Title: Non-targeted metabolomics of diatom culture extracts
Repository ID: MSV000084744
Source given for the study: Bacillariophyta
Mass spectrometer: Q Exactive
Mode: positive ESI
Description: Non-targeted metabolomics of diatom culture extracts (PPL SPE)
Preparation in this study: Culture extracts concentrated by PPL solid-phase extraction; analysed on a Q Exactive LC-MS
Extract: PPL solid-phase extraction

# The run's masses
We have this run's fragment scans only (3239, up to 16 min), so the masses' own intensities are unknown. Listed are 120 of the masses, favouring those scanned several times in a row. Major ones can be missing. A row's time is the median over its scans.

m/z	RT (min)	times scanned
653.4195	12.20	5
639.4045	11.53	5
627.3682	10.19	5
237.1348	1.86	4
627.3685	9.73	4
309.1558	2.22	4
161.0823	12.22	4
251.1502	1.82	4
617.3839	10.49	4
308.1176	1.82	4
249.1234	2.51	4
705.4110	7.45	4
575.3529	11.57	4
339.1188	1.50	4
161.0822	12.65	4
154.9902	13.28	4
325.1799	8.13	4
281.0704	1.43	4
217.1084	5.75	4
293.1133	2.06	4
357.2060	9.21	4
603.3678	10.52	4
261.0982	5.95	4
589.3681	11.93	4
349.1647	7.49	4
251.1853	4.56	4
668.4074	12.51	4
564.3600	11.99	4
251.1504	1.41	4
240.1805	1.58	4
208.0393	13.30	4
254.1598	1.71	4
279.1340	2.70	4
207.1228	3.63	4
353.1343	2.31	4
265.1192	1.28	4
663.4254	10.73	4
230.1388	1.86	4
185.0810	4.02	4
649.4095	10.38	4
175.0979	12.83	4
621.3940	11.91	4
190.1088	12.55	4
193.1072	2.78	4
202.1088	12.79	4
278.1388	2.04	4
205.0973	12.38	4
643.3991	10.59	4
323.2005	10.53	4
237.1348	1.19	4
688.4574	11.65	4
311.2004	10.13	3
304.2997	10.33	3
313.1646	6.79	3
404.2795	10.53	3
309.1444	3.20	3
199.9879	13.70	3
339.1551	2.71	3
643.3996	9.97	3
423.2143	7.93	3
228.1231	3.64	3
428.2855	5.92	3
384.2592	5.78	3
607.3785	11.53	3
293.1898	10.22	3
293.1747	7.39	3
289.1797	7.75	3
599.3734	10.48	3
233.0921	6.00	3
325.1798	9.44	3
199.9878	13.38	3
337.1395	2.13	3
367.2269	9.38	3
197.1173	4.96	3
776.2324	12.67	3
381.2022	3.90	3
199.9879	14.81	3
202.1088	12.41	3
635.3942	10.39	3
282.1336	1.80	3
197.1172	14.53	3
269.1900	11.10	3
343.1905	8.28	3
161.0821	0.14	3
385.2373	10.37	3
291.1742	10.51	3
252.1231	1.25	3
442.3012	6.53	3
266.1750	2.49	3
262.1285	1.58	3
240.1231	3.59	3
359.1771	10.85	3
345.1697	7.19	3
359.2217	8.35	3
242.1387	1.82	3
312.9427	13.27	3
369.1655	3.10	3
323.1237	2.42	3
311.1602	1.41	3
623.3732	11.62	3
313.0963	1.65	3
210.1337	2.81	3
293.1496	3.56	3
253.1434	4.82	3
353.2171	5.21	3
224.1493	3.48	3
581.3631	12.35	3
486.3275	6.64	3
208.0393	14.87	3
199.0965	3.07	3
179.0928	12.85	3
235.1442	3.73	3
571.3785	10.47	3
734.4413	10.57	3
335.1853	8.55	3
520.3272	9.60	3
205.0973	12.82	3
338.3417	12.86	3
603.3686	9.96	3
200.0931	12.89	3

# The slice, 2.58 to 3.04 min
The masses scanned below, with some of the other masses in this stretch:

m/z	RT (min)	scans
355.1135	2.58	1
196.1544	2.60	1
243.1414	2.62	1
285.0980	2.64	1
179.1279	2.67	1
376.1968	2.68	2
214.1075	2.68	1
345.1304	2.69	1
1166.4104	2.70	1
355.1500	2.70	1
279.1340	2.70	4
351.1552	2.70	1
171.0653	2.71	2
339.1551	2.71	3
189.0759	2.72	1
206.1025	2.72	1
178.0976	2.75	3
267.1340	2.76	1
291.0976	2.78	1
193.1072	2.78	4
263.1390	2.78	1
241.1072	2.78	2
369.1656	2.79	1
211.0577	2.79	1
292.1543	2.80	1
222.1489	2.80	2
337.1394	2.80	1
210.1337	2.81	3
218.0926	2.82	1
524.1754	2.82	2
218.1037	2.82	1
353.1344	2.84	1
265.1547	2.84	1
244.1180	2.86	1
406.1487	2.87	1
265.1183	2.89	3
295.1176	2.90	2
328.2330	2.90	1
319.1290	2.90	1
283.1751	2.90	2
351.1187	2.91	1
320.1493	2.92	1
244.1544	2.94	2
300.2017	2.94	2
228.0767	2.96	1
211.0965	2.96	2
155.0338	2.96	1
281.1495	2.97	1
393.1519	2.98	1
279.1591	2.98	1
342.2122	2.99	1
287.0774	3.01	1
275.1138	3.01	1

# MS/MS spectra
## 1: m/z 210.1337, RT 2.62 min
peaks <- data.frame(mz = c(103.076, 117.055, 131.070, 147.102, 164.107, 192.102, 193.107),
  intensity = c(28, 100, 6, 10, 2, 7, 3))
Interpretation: Composition C8H20NO5+; not identified further.
Peaks: m/z 103.076 C5H11O2+ (C3H9NO3 lost); m/z 117.055 C5H9O3+; m/z 131.070 C6H11O3+; m/z 147.102 C7H15O3+ (CH5NO2 lost)

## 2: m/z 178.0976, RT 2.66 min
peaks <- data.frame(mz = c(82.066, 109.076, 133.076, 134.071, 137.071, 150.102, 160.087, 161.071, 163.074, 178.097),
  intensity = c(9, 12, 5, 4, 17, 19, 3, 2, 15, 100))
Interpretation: Composition C9H12N3O+; not identified further.
Peaks: m/z 82.066 C5H8N+ (C4H4N2O lost); m/z 109.076 C6H9N2+ (C3H3NO lost); m/z 133.076 C8H9N2+ (CH3NO lost); m/z 134.071 C7H8N3+ (C2H4O lost); m/z 137.071 C7H9N2O+ (C2H3N lost); m/z 150.102 C8H12N3+ (CO lost); m/z 160.087 C9H10N3+ (H2O lost); m/z 161.071 C9H9N2O+ (NH3 lost); m/z 163.074 C8H9N3O+•; m/z 178.097 precursor

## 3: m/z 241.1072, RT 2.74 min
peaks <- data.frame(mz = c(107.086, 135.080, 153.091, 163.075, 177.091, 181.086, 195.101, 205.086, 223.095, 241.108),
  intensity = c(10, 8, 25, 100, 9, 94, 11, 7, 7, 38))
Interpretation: Likely formula C12H16O5 ([M+H]+, ion C12H17O5+).
Peaks: m/z 107.086 C8H11+ (C4H6O5 lost); m/z 153.091 C9H13O2+ (C3H4O3 lost); m/z 163.075 C10H11O2+ (C2H6O3 lost); m/z 177.091 C11H13O2+ (CH2O2 + H2O lost); m/z 181.086 C10H13O3+ (C2H4O2 lost); m/z 195.101 C11H15O3+ (CH2O2 lost); m/z 205.086 C12H13O3+ (2 H2O lost); m/z 241.108 precursor

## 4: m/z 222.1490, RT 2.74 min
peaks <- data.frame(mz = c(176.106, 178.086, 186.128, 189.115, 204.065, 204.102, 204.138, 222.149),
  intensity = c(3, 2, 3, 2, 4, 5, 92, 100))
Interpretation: Composition C13H20NO2+; not identified further.
Peaks: m/z 204.138 C13H18NO+ (H2O lost); m/z 222.149 precursor

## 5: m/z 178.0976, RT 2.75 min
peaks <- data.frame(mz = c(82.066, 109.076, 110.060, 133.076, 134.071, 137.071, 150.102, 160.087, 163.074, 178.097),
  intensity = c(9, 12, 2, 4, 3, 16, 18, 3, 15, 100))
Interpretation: Composition C9H12N3O+; not identified further.
Peaks: m/z 82.066 C5H8N+ (C4H4N2O lost); m/z 109.076 C6H9N2+ (C3H3NO lost); m/z 110.060 C6H8NO+ (C3H4N2 lost); m/z 133.076 C8H9N2+ (CH3NO lost); m/z 134.071 C7H8N3+ (C2H4O lost); m/z 137.071 C7H9N2O+ (C2H3N lost); m/z 150.102 C8H12N3+ (CO lost); m/z 160.087 C9H10N3+ (H2O lost); m/z 163.074 C8H9N3O+•; m/z 178.097 precursor

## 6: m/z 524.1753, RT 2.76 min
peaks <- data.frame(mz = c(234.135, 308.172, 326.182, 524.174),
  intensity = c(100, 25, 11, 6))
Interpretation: Not annotated.

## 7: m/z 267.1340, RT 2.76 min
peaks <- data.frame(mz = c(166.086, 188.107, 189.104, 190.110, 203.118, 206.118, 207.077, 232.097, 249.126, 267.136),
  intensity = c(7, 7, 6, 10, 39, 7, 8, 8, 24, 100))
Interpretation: Precursor loses H2O + NH3 to 232.097, CH2O2 + H2O to 203.118. By mass alone: 166.086 C9H12NO2+.

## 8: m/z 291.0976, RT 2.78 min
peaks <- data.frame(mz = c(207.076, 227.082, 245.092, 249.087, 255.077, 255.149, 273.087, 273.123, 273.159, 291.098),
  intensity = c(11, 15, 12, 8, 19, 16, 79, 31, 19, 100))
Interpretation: Likely formula C14H14N2O5 ([M+H]+, ion C14H15N2O5+).
Peaks: m/z 207.076 C10H11N2O3+ (C4H4O2 lost); m/z 227.082 C13H11N2O2+ (CH2O2 + H2O lost); m/z 245.092 C13H13N2O3+ (CH2O2 lost); m/z 249.087 C12H13N2O4+ (C2H2O lost); m/z 255.077 C14H11N2O3+ (2 H2O lost); m/z 273.087 C14H13N2O4+ (H2O lost); m/z 291.098 precursor

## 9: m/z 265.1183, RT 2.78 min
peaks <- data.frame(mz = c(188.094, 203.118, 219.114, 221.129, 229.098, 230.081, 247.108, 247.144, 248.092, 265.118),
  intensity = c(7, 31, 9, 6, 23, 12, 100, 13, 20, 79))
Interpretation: Composition C13H17N2O4+; not identified further.
Peaks: m/z 203.118 C12H15N2O+ (CH2O3 lost); m/z 219.114 C12H15N2O2+ (CH2O2 lost); m/z 221.129 C12H17N2O2+ (CO2 lost); m/z 229.098 C13H13N2O2+ (2 H2O lost); m/z 230.081 C13H12NO3+ (H2O + NH3 lost); m/z 247.108 C13H15N2O3+ (H2O lost); m/z 248.092 C13H14NO4+ (NH3 lost); m/z 265.118 precursor

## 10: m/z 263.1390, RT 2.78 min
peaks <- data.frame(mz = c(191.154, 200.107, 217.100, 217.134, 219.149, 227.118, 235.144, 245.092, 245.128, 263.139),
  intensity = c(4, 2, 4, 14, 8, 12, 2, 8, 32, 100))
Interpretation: Composition C14H19N2O3+; not identified further.
Peaks: m/z 191.154 C12H19N2+ (C2O3 lost); m/z 200.107 C13H14NO+ (CH5NO2 lost); m/z 217.134 C13H17N2O+ (CH2O2 lost); m/z 219.149 C13H19N2O+ (CO2 lost); m/z 227.118 C14H15N2O+ (2 H2O lost); m/z 235.144 C13H19N2O2+ (CO lost); m/z 245.128 C14H17N2O2+ (H2O lost); m/z 263.139 precursor

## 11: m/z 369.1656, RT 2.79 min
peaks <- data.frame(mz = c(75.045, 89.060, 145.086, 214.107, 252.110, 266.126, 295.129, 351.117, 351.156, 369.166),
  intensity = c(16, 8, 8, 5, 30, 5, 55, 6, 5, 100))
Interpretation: Tentative composition C17H25N2O7+.
Peaks: m/z 75.045 C3H7O2+; m/z 89.060 C4H9O2+; m/z 214.107 C10H16NO4+ (C7H9NO3 lost); m/z 252.110 C12H16N2O4+•; m/z 295.129 C14H19N2O5+ (C3H6O2 lost); m/z 351.156 C17H23N2O6+ (H2O lost); m/z 369.166 precursor

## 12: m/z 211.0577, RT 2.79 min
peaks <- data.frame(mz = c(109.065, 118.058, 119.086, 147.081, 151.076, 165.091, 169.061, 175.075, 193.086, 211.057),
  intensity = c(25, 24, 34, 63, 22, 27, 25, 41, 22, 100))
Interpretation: Composition C8H12NaO5+; not identified further. This ion alone may not settle the call.

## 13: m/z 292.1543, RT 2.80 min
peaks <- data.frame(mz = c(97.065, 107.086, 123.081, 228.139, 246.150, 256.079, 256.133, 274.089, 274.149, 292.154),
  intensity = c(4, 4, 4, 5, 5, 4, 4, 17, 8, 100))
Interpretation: Composition C16H22NO4+; not identified further.
Peaks: m/z 97.065 C6H9O+ (C10H13NO3 lost); m/z 107.086 C8H11+ (C8H11NO4 lost); m/z 228.139 C15H18NO+ (CH2O2 + H2O lost); m/z 256.133 C16H18NO2+ (2 H2O lost); m/z 292.154 precursor

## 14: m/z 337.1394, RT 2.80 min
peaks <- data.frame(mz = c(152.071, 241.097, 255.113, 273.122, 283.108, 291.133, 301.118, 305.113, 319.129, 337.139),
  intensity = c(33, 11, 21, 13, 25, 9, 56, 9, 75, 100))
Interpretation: Likely formula C16H20N2O6 ([M+H]+, ion C16H21N2O6+).
Peaks: m/z 152.071 C8H10NO2+ (C8H11NO4 lost); m/z 241.097 C14H13N2O2+; m/z 255.113 C15H15N2O2+; m/z 283.108 C16H15N2O3+ (3 H2O lost); m/z 291.133 C15H19N2O4+ (CH2O2 lost); m/z 301.118 C16H17N2O4+ (2 H2O lost); m/z 305.113 C15H17N2O5+ (CH4O lost); m/z 319.129 C16H19N2O5+ (H2O lost); m/z 337.139 precursor

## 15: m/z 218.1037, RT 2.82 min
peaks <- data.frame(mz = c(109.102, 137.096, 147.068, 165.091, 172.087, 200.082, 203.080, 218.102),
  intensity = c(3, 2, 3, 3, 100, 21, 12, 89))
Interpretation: Ranked ion formulas (unconfirmed): C10H12N5O+, score 0.90. By mass alone: 172.087 C10H10N3+.

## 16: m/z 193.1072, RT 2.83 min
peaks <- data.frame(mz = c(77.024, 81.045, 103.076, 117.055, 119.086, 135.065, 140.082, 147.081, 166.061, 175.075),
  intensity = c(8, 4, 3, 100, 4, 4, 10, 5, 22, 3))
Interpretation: Likely formula C8H16O5 ([M+H]+, ion C8H17O5+).
Peaks: m/z 77.024 C2H5O3+ (C6H12O2 lost); m/z 117.055 C5H9O3+ (C3H8O2 lost)

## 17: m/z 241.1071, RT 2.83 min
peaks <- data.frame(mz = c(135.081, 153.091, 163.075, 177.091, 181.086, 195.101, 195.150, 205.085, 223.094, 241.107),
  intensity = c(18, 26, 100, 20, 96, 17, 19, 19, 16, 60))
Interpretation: Likely formula C12H16O5 ([M+H]+, ion C12H17O5+).
Peaks: m/z 153.091 C9H13O2+ (C3H4O3 lost); m/z 163.075 C10H11O2+ (C2H6O3 lost); m/z 177.091 C11H13O2+ (CH2O2 + H2O lost); m/z 181.086 C10H13O3+ (C2H4O2 lost); m/z 195.101 C11H15O3+ (CH2O2 lost); m/z 205.085 C12H13O3+ (2 H2O lost); m/z 241.107 precursor

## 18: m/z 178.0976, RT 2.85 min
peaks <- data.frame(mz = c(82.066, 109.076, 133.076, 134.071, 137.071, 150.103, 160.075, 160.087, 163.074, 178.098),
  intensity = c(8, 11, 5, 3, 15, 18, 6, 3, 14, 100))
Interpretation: Composition C9H12N3O+; not identified further.
Peaks: m/z 82.066 C5H8N+ (C4H4N2O lost); m/z 109.076 C6H9N2+ (C3H3NO lost); m/z 133.076 C8H9N2+ (CH3NO lost); m/z 134.071 C7H8N3+ (C2H4O lost); m/z 137.071 C7H9N2O+ (C2H3N lost); m/z 150.103 C8H12N3+ (CO lost); m/z 160.087 C9H10N3+ (H2O lost); m/z 163.074 C8H9N3O+•; m/z 178.098 precursor

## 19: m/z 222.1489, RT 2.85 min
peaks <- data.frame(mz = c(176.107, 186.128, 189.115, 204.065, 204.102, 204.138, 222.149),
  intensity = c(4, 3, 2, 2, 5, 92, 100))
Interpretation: Composition C13H20NO2+; not identified further.
Peaks: m/z 176.107 C11H14NO+ (C2H6O lost); m/z 204.138 C13H18NO+ (H2O lost); m/z 222.149 precursor

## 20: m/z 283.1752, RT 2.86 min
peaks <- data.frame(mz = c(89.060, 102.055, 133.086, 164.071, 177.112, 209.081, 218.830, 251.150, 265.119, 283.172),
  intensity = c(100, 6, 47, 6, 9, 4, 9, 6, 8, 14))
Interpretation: [M+H]+ of C12H26O7, probably Hexaethylene glycol, OCCOCCOCCOCCOCCOCCO. Likely class: Organooxygen compounds.
Structure candidates for C12H26O7 [M+H]+, most likely first: Hexaethylene glycol, OCCOCCOCCOCCOCCOCCO, p=0.81; other, p=0.19
Peaks: m/z 89.060 C4H9O2+ (C8H18O5 lost); m/z 177.112 C8H17O4+ (C4H10O3 lost); m/z 283.172 precursor

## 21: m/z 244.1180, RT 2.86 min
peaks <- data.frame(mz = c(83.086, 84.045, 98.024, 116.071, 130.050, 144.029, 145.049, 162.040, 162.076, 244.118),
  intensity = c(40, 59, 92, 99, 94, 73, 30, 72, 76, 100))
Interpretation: Level 4: C11H17NO5 | [M+H]+.
Peaks: m/z 83.086 C6H11+ (C5H7NO5 lost); m/z 84.045 C4H6NO+ (C7H12O4 lost); m/z 98.024 C4H4NO2+ (C7H14O3 lost); m/z 116.071 C5H10NO2+ (C6H8O3 lost); m/z 130.050 C5H8NO3+ (C6H10O2 lost); m/z 144.029 C5H6NO4+ (C6H12O lost); m/z 145.049 C6H9O4+ (C5H9NO lost); m/z 162.040 C5H8NO5+ (C6H10 lost); m/z 162.076 C6H12NO4+ (C5H6O lost); m/z 244.118 precursor

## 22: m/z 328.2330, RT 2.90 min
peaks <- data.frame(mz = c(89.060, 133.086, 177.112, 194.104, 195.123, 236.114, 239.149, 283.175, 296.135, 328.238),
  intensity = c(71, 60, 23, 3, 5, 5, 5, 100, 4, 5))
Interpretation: [M+NH4]+ of C14H30O7; best candidate, uncertain: CCOCCOCCOCCOCCOCCOCCO. Likely class: Organooxygen compounds.
Structure candidates for C14H30O7 [M+NH4]+, most likely first: CCOCCOCCOCCOCCOCCOCCO, p=0.63; other, p=0.37
Peaks: m/z 89.060 C4H9O2+; m/z 177.112 C8H17O4+; m/z 195.123 C8H19O5+ (C6H15NO2 lost); m/z 239.149 C10H23O6+ (C4H11NO lost); m/z 283.175 C12H27O7+ (C2H7N lost)

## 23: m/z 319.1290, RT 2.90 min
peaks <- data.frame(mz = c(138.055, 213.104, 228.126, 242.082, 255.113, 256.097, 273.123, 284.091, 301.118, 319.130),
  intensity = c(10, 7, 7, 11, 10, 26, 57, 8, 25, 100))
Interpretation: Composition C16H19N2O5+; not identified further.
Peaks: m/z 138.055 C7H8NO2+ (C9H11NO3 lost); m/z 228.126 C14H16N2O+•; m/z 242.082 C14H12NO3+ (C2H7NO2 lost); m/z 255.113 C15H15N2O2+ (CH2O2 + H2O lost); m/z 256.097 C15H14NO3+ (CH5NO2 lost); m/z 273.123 C15H17N2O3+ (CH2O2 lost); m/z 284.091 C16H14NO4+ (H2O + NH3 lost); m/z 301.118 C16H17N2O4+ (H2O lost); m/z 319.130 precursor

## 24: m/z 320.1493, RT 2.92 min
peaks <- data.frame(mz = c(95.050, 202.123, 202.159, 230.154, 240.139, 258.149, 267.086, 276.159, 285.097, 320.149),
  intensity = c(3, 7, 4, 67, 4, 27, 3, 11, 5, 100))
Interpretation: Likely formula C17H21NO5 ([M+H]+, ion C17H22NO5+).
Peaks: m/z 95.050 C6H7O+; m/z 202.123 C13H16NO+ (C4H6O4 lost); m/z 202.159 C14H20N+ (C3H2O5 lost); m/z 230.154 C15H20NO+ (C2H2O4 lost); m/z 240.139 C16H18NO+ (CH4O4 lost); m/z 258.149 C16H20NO2+ (CH2O3 lost); m/z 276.159 C16H22NO3+ (CO2 lost); m/z 320.149 precursor

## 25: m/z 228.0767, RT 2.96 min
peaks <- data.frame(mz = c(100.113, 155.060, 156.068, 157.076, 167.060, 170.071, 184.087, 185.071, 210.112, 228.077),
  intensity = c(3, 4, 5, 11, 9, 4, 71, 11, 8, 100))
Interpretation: Likely formula C12H9N3O2 ([M+H]+, ion C12H10N3O2+).
Peaks: m/z 155.060 C10H7N2+ (C2H3NO2 lost); m/z 157.076 C10H9N2+ (C2HNO2 lost); m/z 167.060 C11H7N2+ (CH3NO2 lost); m/z 170.071 C10H8N3+ (C2H2O2 lost); m/z 184.087 C11H10N3+ (CO2 lost); m/z 185.071 C11H9N2O+ (HNCO lost); m/z 228.077 precursor

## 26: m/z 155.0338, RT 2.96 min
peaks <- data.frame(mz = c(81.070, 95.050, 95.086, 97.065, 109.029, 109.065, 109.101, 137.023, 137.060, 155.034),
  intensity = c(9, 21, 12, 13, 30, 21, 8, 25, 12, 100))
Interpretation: Likely formula C7H6O4 ([M+H]+, ion C7H7O4+).

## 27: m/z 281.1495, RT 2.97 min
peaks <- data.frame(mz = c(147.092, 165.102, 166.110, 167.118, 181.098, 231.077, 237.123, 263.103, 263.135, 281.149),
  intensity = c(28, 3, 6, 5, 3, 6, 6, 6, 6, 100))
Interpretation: Tentative composition C14H21N2O4+.
Structure candidates for C14H20N2O4 [M+H]+, most likely first: CC1(C)CC2(Cc3cn(CCC(=O)O)nc31)OCCO2, p=0.20; other, p=0.80
Peaks: m/z 147.092 C9H11N2+ (C5H10O4 lost); m/z 165.102 C9H13N2O+ (C5H8O3 lost); m/z 166.110 C9H14N2O+•; m/z 167.118 C9H15N2O+ (C5H6O3 lost); m/z 181.098 C9H13N2O2+ (C5H8O2 lost); m/z 237.123 C12H17N2O3+ (C2H4O lost); m/z 281.149 precursor

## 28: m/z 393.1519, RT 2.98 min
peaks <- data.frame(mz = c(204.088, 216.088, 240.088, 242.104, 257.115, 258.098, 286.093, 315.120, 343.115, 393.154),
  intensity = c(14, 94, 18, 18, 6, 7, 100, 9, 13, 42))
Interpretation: Tentative composition C16H21N6O6+.
Structure candidates for C16H20N6O6 [M+H]+, most likely first: COC(=O)NC(C(=O)OC)C(O)Cc1c(C)nc2n(C)c3nc[nH]c3c(=O)n12, p=0.25; COC(Cc1c(C)nc2n(C)c3nc[nH]c3c(=O)n12)C(NC(=O)CO)C(=O)O (in silico), p=0.03; other, p=0.72
Peaks: m/z 204.088 C9H10N5O+ (C7H11NO5 lost); m/z 216.088 C10H10N5O+ (C6H11NO5 lost); m/z 240.088 C12H10N5O+ (C4H11NO5 lost); m/z 242.104 C12H12N5O+ (C4H9NO5 lost); m/z 257.115 C12H13N6O+ (C4H8O5 lost); m/z 258.098 C12H12N5O2+ (C4H9NO4 lost); m/z 286.093 C13H12N5O3+ (C3H9NO3 lost); m/z 315.120 C14H15N6O3+ (C2H6O3 lost); m/z 343.115 C15H15N6O4+; m/z 393.154 precursor

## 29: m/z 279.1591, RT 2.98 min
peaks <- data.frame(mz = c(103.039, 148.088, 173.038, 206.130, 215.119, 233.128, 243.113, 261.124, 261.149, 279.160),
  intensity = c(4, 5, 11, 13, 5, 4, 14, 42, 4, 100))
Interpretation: Tentative composition C16H23O4+.

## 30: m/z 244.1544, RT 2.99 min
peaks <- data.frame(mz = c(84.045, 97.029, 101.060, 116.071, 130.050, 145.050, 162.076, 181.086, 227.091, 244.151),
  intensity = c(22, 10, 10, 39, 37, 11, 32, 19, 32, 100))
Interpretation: By mass alone: 162.076 C6H12NO4+, 145.050 C6H9O4+, 130.050 C5H8NO3+, 116.071 C5H10NO2+, 101.060 C5H9O2+.

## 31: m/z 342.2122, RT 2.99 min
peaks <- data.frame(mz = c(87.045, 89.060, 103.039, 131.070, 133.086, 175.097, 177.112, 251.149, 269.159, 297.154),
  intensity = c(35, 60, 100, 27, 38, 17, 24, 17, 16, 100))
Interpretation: [M+NH4]+ of C14H28O8; a weak lead is CCOC(=O)COCCOCCOCCOCCOCCO or something close to it.
Structure candidates for C14H28O8 [M+NH4]+, most likely first: CCOC(=O)COCCOCCOCCOCCOCCO, p=0.42; other, p=0.58
Peaks: m/z 87.045 C4H7O2+; m/z 89.060 C4H9O2+; m/z 103.039 C4H7O3+; m/z 131.070 C6H11O3+; m/z 175.097 C8H15O4+; m/z 177.112 C8H17O4+ (C6H15NO4 lost); m/z 251.149 C11H23O6+ (C3H9NO2 lost); m/z 269.159 C11H25O7+ (C3H7NO lost); m/z 297.154 C12H25O8+ (C2H7N lost)

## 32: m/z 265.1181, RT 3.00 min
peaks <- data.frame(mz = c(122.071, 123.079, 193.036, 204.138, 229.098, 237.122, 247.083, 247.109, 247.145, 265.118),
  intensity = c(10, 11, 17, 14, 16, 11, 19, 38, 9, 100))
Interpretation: Tentative composition C13H17N2O4+.

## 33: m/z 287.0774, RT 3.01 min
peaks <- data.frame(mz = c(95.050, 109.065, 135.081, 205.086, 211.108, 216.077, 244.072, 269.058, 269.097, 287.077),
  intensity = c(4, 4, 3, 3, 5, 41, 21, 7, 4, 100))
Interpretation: Ranked ion formulas (unconfirmed): C13H11N4O4+, score 0.60. The first would be C13H10N4O4 as [M+H]+. If C13H11N4O4+: fragment formulas: 244.072 C12H10N3O3+, 216.077 C11H10N3O2+, 95.050 C6H7O+. Precursor loses HNCO to 244.072.

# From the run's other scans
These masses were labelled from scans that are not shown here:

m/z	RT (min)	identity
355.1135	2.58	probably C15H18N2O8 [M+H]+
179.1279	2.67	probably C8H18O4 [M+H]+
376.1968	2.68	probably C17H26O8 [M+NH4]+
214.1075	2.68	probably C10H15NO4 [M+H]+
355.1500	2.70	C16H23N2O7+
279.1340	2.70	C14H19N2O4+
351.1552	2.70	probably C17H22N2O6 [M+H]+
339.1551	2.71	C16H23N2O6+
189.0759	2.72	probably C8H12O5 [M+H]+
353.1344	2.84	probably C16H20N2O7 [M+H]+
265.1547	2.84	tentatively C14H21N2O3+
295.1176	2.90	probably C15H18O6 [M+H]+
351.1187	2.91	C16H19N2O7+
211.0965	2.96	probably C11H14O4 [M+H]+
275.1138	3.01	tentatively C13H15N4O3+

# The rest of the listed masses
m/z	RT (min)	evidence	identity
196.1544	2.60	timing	probably [M+NH4]+ of the molecule that gives 179.1279 (C8H18O4)
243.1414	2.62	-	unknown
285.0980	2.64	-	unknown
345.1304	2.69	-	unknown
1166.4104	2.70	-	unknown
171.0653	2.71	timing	probably [M+H-H2O]+ of the molecule that gives 189.0759 (C8H12O5)
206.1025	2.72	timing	probably [M+NH4]+ of the molecule that gives 189.0759 (C8H12O5)
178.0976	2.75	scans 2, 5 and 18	C9H12N3O+
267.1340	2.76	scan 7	unknown
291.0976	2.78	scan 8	probably C14H14N2O5 [M+H]+
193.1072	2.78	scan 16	probably C8H16O5 [M+H]+
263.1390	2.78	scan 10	C14H19N2O3+
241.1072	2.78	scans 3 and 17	probably C12H16O5 [M+H]+
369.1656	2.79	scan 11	tentatively C17H25N2O7+
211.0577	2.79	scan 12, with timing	probably [M+Na]+ of the molecule that gives 189.0759 (C8H12O5)
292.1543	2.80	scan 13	C16H22NO4+
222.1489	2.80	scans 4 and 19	C13H20NO2+
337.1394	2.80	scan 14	probably C16H20N2O6 [M+H]+
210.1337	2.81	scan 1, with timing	probably [M+NH4]+ of the molecule that gives 193.1072 (C8H16O5)
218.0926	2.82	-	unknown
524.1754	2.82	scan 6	unknown
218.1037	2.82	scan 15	unknown
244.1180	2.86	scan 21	probably C11H17NO5 [M+H]+
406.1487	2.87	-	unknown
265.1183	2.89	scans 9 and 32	C13H17N2O4+
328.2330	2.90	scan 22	tentatively CCOCCOCCOCCOCCOCCOCCO, C14H30O7 [M+NH4]+, usually a lab contaminant
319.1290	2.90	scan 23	C16H19N2O5+
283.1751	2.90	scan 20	likely Hexaethylene glycol, C12H26O7 [M+H]+, usually a lab contaminant
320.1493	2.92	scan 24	probably C17H21NO5 [M+H]+
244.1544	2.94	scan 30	unknown
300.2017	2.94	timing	probably [M+NH4]+ of the molecule that gives 283.1751 (likely Hexaethylene glycol), usually a lab contaminant
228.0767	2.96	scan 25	probably C12H9N3O2 [M+H]+
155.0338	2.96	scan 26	probably C7H6O4 [M+H]+
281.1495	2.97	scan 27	tentatively C14H21N2O4+
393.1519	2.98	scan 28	tentatively C16H21N6O6+
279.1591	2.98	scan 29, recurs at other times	tentatively C16H23O4+ (perhaps background, or a peak's tail)
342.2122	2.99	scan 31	tentatively CCOC(=O)COCCOCCOCCOCCOCCO or an isomer, C14H28O8 [M+NH4]+, usually a lab contaminant
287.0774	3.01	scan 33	unknown

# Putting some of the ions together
- At 2.67 min, 2 masses probably come from one molecule, C8H18O4: 179.1279 [M+H]+ and 196.1544 [M+NH4]+.
- At 2.72 min, 4 masses probably come from one molecule, C8H12O5: 189.0759 [M+H]+, 211.0577 [M+Na]+, 206.1025 [M+NH4]+ and 171.0653 [M+H-H2O]+.
- At 2.78 min, 2 masses probably come from one molecule, C8H16O5: 193.1072 [M+H]+ and 210.1337 [M+NH4]+.
- At 2.90 min, 2 masses probably come from one molecule, likely Hexaethylene glycol (C12H26O7), usually a lab contaminant: 283.1751 [M+H]+ and 300.2017 [M+NH4]+.